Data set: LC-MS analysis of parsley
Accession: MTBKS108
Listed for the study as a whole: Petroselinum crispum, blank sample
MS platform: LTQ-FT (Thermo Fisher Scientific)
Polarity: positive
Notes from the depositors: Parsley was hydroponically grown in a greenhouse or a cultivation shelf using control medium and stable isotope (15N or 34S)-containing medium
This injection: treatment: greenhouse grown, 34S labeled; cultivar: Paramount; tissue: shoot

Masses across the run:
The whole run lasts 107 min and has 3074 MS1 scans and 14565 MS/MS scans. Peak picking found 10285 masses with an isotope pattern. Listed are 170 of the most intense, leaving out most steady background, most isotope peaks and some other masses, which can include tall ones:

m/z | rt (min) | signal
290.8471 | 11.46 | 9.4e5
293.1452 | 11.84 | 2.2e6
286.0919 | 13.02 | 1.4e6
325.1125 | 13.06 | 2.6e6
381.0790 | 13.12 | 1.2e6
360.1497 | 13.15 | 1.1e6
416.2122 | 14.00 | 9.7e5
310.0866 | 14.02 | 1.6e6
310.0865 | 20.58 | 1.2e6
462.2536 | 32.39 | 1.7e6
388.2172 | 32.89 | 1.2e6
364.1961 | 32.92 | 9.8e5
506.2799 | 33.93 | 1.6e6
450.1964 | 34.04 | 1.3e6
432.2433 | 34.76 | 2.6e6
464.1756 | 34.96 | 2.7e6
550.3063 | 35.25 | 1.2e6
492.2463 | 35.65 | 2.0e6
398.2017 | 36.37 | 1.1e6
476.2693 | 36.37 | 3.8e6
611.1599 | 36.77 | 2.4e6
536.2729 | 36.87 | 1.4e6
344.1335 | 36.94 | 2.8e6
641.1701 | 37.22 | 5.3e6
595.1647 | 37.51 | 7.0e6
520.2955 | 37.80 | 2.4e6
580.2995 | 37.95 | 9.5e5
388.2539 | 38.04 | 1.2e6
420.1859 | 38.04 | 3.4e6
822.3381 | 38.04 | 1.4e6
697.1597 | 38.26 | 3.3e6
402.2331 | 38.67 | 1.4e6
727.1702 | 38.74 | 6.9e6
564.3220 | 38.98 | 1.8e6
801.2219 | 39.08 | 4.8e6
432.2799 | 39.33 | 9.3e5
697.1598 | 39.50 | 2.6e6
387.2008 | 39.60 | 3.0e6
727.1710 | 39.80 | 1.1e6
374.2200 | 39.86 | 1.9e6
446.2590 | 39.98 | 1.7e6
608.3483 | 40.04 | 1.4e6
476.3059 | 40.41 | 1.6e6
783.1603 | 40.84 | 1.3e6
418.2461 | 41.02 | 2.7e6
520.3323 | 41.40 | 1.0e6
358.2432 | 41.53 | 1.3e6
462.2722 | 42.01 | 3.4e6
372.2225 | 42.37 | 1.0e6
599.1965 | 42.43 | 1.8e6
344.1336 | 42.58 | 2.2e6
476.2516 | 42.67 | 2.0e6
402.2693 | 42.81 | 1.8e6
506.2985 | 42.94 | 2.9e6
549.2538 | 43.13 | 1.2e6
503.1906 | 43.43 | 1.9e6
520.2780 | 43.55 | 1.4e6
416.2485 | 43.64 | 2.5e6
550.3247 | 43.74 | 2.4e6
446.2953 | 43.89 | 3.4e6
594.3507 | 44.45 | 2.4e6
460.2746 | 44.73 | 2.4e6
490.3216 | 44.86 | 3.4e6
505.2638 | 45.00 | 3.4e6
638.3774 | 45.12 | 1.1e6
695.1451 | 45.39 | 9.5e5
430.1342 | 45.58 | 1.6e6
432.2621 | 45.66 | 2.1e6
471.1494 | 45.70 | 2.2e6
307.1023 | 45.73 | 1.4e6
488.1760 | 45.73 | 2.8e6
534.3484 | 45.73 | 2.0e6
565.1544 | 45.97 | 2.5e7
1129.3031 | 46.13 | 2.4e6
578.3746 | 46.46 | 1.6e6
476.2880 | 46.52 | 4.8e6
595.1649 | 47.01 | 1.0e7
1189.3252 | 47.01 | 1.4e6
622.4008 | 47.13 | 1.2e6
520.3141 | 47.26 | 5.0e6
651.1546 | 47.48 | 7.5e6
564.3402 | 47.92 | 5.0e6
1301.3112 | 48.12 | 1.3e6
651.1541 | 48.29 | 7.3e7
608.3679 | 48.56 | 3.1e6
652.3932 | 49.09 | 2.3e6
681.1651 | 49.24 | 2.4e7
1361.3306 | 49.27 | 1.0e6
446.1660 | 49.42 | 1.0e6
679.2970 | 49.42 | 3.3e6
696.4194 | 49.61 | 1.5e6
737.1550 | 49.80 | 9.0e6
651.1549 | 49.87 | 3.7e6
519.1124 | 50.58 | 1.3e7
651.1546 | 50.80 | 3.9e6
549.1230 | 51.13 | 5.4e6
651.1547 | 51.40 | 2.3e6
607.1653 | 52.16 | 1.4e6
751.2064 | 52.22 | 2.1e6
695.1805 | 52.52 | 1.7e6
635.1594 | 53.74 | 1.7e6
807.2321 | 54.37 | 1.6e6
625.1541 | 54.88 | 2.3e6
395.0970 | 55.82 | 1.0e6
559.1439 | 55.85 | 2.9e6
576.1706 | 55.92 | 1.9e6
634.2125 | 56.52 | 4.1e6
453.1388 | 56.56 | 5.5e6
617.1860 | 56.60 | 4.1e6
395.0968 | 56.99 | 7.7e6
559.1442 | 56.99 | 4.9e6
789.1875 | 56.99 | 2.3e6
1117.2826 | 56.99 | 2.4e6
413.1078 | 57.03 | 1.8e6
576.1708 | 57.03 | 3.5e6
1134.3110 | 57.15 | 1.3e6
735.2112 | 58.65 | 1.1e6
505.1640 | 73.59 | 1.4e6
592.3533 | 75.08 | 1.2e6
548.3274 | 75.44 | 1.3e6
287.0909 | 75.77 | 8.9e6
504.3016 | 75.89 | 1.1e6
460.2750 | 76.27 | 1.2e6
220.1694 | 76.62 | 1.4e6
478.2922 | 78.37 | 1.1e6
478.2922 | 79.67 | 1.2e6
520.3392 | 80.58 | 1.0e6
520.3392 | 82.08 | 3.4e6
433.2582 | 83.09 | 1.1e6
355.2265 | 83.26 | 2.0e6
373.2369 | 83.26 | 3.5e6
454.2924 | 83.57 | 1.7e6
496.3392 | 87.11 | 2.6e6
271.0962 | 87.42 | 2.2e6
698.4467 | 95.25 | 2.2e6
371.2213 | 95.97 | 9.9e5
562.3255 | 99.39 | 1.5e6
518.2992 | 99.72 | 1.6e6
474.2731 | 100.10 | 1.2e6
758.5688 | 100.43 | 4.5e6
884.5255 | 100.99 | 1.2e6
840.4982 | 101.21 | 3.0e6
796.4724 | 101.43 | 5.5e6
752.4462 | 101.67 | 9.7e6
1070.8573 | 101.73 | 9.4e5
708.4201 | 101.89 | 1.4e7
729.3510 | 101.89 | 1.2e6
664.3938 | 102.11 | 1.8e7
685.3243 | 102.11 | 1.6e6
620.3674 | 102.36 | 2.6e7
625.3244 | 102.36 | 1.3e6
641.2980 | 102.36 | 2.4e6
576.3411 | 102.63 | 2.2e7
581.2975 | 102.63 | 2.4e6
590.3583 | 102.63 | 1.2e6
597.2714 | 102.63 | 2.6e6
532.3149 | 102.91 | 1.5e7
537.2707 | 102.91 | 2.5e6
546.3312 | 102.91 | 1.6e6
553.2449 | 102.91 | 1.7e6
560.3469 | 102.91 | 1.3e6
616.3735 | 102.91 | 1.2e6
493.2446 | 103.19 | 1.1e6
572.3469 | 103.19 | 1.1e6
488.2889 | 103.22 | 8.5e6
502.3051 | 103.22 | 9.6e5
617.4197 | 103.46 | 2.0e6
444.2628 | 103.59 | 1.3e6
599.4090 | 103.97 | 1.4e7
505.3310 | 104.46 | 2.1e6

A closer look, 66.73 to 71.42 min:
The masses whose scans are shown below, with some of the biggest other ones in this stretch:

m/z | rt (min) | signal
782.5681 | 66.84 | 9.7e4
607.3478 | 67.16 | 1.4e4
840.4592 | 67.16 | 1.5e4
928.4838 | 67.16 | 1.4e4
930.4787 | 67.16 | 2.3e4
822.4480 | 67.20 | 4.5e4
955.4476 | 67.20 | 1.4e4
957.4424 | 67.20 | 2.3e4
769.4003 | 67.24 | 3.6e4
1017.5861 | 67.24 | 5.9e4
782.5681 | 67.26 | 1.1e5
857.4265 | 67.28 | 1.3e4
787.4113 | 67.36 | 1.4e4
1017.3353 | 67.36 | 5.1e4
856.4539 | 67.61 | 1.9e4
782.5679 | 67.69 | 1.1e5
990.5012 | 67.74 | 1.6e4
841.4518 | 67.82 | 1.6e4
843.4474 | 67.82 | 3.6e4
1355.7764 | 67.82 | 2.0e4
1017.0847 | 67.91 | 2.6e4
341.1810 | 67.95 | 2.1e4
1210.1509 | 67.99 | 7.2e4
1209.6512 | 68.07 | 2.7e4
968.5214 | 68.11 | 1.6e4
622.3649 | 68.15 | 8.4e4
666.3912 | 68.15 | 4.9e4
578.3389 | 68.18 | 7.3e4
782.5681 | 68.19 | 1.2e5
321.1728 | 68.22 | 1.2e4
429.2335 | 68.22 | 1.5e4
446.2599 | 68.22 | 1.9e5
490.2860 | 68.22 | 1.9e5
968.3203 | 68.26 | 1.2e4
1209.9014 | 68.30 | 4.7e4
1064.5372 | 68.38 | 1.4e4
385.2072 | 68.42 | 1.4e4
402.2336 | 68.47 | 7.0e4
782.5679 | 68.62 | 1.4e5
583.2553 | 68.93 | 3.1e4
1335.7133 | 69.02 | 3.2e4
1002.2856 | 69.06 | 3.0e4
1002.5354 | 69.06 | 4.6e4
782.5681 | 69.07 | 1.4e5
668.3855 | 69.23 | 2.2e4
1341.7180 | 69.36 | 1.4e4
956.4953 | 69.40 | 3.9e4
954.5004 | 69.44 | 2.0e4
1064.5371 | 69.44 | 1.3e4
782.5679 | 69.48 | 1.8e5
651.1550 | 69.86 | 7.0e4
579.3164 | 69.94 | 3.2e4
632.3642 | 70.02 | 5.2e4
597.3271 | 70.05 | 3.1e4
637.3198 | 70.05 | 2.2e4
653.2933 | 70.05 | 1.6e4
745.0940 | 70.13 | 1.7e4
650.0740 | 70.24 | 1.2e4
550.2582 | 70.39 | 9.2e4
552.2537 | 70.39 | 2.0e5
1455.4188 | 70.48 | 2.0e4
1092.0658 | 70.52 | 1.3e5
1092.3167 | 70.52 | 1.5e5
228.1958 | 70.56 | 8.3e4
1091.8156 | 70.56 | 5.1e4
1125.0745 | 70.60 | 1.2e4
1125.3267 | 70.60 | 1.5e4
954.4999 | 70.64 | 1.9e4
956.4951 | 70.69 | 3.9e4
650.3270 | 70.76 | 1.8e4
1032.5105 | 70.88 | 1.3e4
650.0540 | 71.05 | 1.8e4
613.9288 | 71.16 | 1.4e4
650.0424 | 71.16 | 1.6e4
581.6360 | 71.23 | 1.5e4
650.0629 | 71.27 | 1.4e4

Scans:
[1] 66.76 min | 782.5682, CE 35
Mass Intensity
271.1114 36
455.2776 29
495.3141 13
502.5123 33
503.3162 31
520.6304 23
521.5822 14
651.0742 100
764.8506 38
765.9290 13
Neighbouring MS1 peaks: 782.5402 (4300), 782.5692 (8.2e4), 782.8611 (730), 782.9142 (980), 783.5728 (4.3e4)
Best ion formula, uncertain: C44H81NO8P+.

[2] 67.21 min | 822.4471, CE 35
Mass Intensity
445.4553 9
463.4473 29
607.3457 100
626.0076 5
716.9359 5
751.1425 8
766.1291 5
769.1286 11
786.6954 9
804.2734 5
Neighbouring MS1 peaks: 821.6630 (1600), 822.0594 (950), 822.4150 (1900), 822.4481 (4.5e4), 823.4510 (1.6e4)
Best ion formula, uncertain: C39H68NO17+.

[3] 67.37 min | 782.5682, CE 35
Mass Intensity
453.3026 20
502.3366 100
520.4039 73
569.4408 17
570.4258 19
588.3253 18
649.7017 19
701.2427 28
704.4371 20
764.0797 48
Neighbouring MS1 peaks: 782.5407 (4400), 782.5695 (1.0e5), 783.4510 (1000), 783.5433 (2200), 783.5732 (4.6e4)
Best ion formula, uncertain: C44H81NO8P+.

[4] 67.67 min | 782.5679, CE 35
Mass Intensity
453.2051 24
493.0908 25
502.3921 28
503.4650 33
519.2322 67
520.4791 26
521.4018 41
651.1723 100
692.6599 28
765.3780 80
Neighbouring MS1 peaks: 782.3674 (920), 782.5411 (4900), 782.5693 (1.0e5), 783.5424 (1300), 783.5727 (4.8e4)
Best ion formula, uncertain: C44H81NO8P+. Much of the strong signal is not assigned to this ion.

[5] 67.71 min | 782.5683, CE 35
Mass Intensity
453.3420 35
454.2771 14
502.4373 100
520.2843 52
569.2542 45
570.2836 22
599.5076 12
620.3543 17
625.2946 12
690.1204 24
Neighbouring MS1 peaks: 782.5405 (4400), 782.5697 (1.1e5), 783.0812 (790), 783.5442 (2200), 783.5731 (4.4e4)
Best ion formula, uncertain: C44H81NO8P+. Much of the strong signal is not assigned to this ion.

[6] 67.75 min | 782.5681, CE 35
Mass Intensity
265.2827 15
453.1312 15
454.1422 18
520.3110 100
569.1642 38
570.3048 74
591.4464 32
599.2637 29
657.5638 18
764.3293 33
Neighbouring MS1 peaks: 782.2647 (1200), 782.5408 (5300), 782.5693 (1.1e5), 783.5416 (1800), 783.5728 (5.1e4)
Best ion formula, uncertain: C44H81NO8P+. Much of the strong signal is not assigned to this ion.

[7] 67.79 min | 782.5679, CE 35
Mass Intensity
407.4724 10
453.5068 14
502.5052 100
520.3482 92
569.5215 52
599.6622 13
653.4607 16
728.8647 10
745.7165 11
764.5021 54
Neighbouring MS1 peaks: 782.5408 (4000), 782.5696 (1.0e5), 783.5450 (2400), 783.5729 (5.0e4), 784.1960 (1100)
Best ion formula, uncertain: C44H81NO8P+.

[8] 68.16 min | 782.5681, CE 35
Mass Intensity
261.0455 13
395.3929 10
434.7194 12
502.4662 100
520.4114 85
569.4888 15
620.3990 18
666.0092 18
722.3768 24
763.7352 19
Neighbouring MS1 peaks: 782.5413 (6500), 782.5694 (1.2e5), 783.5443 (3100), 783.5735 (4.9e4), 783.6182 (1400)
A weak lead: PC 36:4, C44H80NO8P, [M+H]+. Estimated probability 0.57.
Assigned peaks: 520.4114 = C28H59NO5P+

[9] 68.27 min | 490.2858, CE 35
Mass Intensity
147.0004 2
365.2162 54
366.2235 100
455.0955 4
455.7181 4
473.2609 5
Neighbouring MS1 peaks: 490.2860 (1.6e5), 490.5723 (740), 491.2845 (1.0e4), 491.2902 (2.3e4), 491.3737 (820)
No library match. Tentative formulas, best first: C20H44NO12+, score 0.51. The first would be C20H40O12 as [M+NH4]+. Assuming C20H44NO12+: assigned product ions: 473.2609 C20H41O12+, 365.2162 C17H33O8+.

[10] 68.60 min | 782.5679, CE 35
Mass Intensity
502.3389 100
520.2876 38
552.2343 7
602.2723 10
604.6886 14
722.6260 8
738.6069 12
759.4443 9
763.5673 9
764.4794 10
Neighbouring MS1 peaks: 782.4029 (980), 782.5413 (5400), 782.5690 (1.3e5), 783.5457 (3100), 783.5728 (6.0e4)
Best ion formula, uncertain: C44H81NO8P+.

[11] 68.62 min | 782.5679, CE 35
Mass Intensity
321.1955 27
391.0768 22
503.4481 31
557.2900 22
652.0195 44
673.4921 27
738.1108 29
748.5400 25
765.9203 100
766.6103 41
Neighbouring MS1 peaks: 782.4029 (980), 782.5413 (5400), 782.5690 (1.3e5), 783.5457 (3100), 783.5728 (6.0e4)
Best ion formula, uncertain: C44H81NO8P+. Much of the strong signal is not assigned to this ion.

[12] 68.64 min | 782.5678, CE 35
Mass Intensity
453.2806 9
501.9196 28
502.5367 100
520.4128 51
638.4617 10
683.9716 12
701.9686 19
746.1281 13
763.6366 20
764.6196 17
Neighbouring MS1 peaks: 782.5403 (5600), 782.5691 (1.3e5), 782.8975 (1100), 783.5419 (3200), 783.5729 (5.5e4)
Best ion formula, uncertain: C44H81NO8P+. Estimated probability 0.66.
Assigned peaks: 520.4128 = C28H59NO5P+; 502.5367 = C35H68N+

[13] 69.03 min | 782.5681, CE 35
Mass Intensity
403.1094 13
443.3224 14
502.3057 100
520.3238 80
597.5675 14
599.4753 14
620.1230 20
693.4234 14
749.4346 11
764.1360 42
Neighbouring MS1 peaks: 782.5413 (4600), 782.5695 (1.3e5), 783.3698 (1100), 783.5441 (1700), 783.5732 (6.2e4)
A weak lead: PC 36:4, C44H80NO8P, [M+H]+.

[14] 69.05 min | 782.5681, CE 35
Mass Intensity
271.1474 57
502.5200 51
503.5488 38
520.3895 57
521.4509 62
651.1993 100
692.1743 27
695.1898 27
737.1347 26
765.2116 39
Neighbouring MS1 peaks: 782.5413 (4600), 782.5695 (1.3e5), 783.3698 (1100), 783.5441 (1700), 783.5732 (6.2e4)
Best ion formula, uncertain: C44H81NO8P+. Much of the strong signal is not assigned to this ion.

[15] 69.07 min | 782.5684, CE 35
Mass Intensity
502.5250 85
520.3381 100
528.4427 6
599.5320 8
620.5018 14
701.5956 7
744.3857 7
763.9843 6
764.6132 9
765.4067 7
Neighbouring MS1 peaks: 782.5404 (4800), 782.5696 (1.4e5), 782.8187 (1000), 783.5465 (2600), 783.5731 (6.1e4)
Best ion formula, uncertain: C44H81NO8P+. Estimated probability 0.59. Class: Glycerophospholipids.
Assigned peaks: 528.4427 = C34H58NO3+; 520.3381 = C26H51NO7P+

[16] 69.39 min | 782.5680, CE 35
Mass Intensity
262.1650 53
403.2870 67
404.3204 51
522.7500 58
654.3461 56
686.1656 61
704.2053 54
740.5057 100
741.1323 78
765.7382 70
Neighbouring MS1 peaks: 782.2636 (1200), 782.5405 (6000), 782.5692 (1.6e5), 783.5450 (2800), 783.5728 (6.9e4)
Best ion formula, uncertain: C44H81NO8P+. Much of the strong signal is not assigned to this ion.

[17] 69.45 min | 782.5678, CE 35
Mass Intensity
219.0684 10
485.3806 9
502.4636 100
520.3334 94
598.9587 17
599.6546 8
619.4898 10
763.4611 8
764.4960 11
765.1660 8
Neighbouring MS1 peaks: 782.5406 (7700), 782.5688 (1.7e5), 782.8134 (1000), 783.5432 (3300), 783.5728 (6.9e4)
A weak lead: PC 36:4, C44H80NO8P, [M+H]+. Estimated probability 0.64.
Assigned peaks: 520.3334 = C30H49O5P+•; 502.4636 = C33H60NO2+; 219.0684 = C15H9NO+•

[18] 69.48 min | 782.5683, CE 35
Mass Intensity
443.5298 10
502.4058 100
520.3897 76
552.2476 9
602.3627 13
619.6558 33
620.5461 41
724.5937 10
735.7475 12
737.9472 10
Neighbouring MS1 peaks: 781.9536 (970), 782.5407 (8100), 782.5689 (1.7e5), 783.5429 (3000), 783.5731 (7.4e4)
Best ion formula, uncertain: C44H81NO8P+.

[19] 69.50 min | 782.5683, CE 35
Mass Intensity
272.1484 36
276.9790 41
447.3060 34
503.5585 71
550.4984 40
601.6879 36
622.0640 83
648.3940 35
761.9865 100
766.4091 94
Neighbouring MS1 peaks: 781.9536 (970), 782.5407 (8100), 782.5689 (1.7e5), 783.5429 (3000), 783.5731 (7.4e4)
Best ion formula, uncertain: C44H81NO8P+. Much of the strong signal is not assigned to this ion.

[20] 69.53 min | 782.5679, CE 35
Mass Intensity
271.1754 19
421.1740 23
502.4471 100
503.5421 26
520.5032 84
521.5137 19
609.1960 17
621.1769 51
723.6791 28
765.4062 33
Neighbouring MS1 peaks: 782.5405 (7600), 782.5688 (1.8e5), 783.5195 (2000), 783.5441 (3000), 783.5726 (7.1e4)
A weak lead: PC 36:4, C44H80NO8P, [M+H]+.

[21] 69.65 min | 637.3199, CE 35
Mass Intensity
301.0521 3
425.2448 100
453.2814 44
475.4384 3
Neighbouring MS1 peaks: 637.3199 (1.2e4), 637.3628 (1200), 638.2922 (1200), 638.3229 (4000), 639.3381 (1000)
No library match. Tentative formulas, best first: C31H50NaO12+, score 0.34; C28H49N2O14+, score 0.09.

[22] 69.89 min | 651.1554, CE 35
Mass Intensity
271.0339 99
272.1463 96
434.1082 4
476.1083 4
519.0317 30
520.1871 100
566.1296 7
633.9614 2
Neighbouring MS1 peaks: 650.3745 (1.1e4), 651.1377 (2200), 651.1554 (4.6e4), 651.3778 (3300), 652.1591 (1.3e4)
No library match. Tentative formulas, best first: C21H37N2O17P2+, score 0.25.

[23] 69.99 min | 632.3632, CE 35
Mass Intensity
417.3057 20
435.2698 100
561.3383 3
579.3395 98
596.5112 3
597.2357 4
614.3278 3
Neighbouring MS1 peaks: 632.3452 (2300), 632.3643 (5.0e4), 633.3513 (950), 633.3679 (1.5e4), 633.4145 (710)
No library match. No confident formula.

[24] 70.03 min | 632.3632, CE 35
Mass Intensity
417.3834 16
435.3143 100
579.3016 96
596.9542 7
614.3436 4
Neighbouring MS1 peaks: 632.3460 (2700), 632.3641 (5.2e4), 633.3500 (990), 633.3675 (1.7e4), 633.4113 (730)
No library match. No confident formula.

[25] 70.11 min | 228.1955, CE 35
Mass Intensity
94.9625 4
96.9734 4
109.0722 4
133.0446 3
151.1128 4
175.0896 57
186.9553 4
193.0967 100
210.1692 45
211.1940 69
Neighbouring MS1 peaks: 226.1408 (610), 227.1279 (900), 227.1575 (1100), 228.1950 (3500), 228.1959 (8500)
Best ion formula, uncertain: C13H26NO2+. Much of the strong signal is not assigned to this ion.

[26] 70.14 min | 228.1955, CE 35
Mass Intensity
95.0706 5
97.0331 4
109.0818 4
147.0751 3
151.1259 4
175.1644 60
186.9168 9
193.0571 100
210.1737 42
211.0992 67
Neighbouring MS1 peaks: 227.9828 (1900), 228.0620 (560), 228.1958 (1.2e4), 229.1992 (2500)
Best ion formula, uncertain: C13H26NO2+. Much of the strong signal is not assigned to this ion.

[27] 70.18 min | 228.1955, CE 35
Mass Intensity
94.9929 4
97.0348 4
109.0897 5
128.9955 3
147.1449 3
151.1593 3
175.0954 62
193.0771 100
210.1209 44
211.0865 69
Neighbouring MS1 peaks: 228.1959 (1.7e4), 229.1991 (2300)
Best ion formula, uncertain: C13H26NO2+. This scan alone may not settle the call. Much of the strong signal is not assigned to this ion.

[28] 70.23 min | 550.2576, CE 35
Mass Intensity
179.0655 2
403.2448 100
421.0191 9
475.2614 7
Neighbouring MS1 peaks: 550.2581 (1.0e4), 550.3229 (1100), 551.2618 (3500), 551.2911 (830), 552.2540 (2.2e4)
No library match. Tentative formulas, best first: C27H40N3O7S+, score 0.15.

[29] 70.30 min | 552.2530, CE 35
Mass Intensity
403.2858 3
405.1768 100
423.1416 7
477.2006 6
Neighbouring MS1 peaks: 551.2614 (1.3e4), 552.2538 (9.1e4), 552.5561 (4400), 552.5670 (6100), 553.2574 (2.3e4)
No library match. Tentative formulas, best first: C26H38N3O10+, score 0.09.

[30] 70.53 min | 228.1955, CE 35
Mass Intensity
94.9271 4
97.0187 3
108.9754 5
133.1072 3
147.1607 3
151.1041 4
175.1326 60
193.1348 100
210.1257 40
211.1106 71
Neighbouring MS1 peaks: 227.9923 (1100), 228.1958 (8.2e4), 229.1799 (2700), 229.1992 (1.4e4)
Best ion formula, uncertain: C13H26NO2+. This scan alone may not settle the call. Much of the strong signal is not assigned to this ion.

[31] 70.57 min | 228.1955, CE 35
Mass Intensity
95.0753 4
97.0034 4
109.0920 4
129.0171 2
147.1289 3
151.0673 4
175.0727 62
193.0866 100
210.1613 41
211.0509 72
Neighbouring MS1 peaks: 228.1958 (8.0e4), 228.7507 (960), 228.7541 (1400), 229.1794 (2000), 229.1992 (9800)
Best ion formula, uncertain: C13H26NO2+. This scan alone may not settle the call. Much of the strong signal is not assigned to this ion.

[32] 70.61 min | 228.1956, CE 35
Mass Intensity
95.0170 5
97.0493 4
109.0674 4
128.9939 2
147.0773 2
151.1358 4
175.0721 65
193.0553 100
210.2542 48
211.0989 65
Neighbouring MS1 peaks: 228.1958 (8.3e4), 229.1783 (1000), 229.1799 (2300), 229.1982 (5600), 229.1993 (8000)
Best ion formula, uncertain: C13H26NO2+. This scan alone may not settle the call. Much of the strong signal is not assigned to this ion.

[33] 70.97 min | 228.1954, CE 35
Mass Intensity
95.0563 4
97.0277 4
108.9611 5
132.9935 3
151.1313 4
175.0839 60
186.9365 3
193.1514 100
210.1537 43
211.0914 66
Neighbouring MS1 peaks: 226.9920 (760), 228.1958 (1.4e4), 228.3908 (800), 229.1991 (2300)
Best ion formula, uncertain: C13H26NO2+. Much of the strong signal is not assigned to this ion.

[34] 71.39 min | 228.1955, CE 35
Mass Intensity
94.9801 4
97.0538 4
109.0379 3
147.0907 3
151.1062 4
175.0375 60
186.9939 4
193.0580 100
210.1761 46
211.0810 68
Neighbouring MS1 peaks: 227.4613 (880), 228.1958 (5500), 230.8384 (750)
Best ion formula, uncertain: C13H26NO2+. Much of the strong signal is not assigned to this ion.

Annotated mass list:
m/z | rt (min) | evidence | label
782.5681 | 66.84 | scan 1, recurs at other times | tentatively C44H81NO8P+ (perhaps background, or a peak's tail)
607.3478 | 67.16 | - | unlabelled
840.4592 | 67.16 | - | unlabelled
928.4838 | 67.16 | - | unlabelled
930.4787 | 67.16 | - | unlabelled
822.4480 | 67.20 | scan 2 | tentatively C39H68NO17+
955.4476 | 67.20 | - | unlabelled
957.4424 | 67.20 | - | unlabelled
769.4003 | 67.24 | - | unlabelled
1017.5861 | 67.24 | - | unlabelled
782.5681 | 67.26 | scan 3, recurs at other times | tentatively C44H81NO8P+ (perhaps background, or a peak's tail)
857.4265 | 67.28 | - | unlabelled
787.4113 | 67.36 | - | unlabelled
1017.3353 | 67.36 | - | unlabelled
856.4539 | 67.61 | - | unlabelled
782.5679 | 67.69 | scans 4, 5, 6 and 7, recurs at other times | tentatively C44H81NO8P+ (the spectrum may be mixed) (perhaps background, or a peak's tail)
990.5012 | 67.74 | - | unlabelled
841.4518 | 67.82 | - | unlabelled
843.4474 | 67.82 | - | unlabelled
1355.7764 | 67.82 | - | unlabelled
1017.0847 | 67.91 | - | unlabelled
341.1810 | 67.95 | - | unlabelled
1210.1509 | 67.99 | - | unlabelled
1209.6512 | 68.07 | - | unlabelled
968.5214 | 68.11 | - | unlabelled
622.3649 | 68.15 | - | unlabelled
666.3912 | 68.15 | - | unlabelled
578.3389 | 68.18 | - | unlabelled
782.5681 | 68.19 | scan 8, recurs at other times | tentatively PC 36:4, C44H80NO8P [M+H]+ (perhaps background, or a peak's tail)
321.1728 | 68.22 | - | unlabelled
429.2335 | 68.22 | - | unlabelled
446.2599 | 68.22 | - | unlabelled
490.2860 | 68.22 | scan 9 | unlabelled
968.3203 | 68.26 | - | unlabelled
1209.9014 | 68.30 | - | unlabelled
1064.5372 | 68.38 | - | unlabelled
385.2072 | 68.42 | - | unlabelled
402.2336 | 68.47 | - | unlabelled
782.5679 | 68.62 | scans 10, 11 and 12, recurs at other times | tentatively C44H81NO8P+ (perhaps background, or a peak's tail)
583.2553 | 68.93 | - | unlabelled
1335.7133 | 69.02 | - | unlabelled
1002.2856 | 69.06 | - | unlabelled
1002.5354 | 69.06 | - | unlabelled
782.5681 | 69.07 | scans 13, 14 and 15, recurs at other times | tentatively PC 36:4, C44H80NO8P [M+H]+ (perhaps background, or a peak's tail)
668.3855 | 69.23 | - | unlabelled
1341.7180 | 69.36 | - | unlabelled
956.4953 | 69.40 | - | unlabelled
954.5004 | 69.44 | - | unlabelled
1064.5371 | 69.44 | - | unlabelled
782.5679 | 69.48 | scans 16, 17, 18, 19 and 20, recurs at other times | tentatively PC 36:4, C44H80NO8P [M+H]+ (perhaps background, or a peak's tail)
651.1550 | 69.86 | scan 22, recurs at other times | unlabelled (perhaps background, or a peak's tail)
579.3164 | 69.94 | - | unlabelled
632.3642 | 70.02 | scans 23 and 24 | unlabelled
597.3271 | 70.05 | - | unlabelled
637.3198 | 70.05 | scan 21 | unlabelled
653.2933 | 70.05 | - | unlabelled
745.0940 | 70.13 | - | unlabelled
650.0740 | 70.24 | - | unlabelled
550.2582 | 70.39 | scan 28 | unlabelled
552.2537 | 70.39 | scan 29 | unlabelled
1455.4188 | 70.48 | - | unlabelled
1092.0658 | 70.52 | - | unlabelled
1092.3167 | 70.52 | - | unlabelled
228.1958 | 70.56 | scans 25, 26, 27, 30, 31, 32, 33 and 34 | tentatively C13H26NO2+ (the spectrum may be mixed)
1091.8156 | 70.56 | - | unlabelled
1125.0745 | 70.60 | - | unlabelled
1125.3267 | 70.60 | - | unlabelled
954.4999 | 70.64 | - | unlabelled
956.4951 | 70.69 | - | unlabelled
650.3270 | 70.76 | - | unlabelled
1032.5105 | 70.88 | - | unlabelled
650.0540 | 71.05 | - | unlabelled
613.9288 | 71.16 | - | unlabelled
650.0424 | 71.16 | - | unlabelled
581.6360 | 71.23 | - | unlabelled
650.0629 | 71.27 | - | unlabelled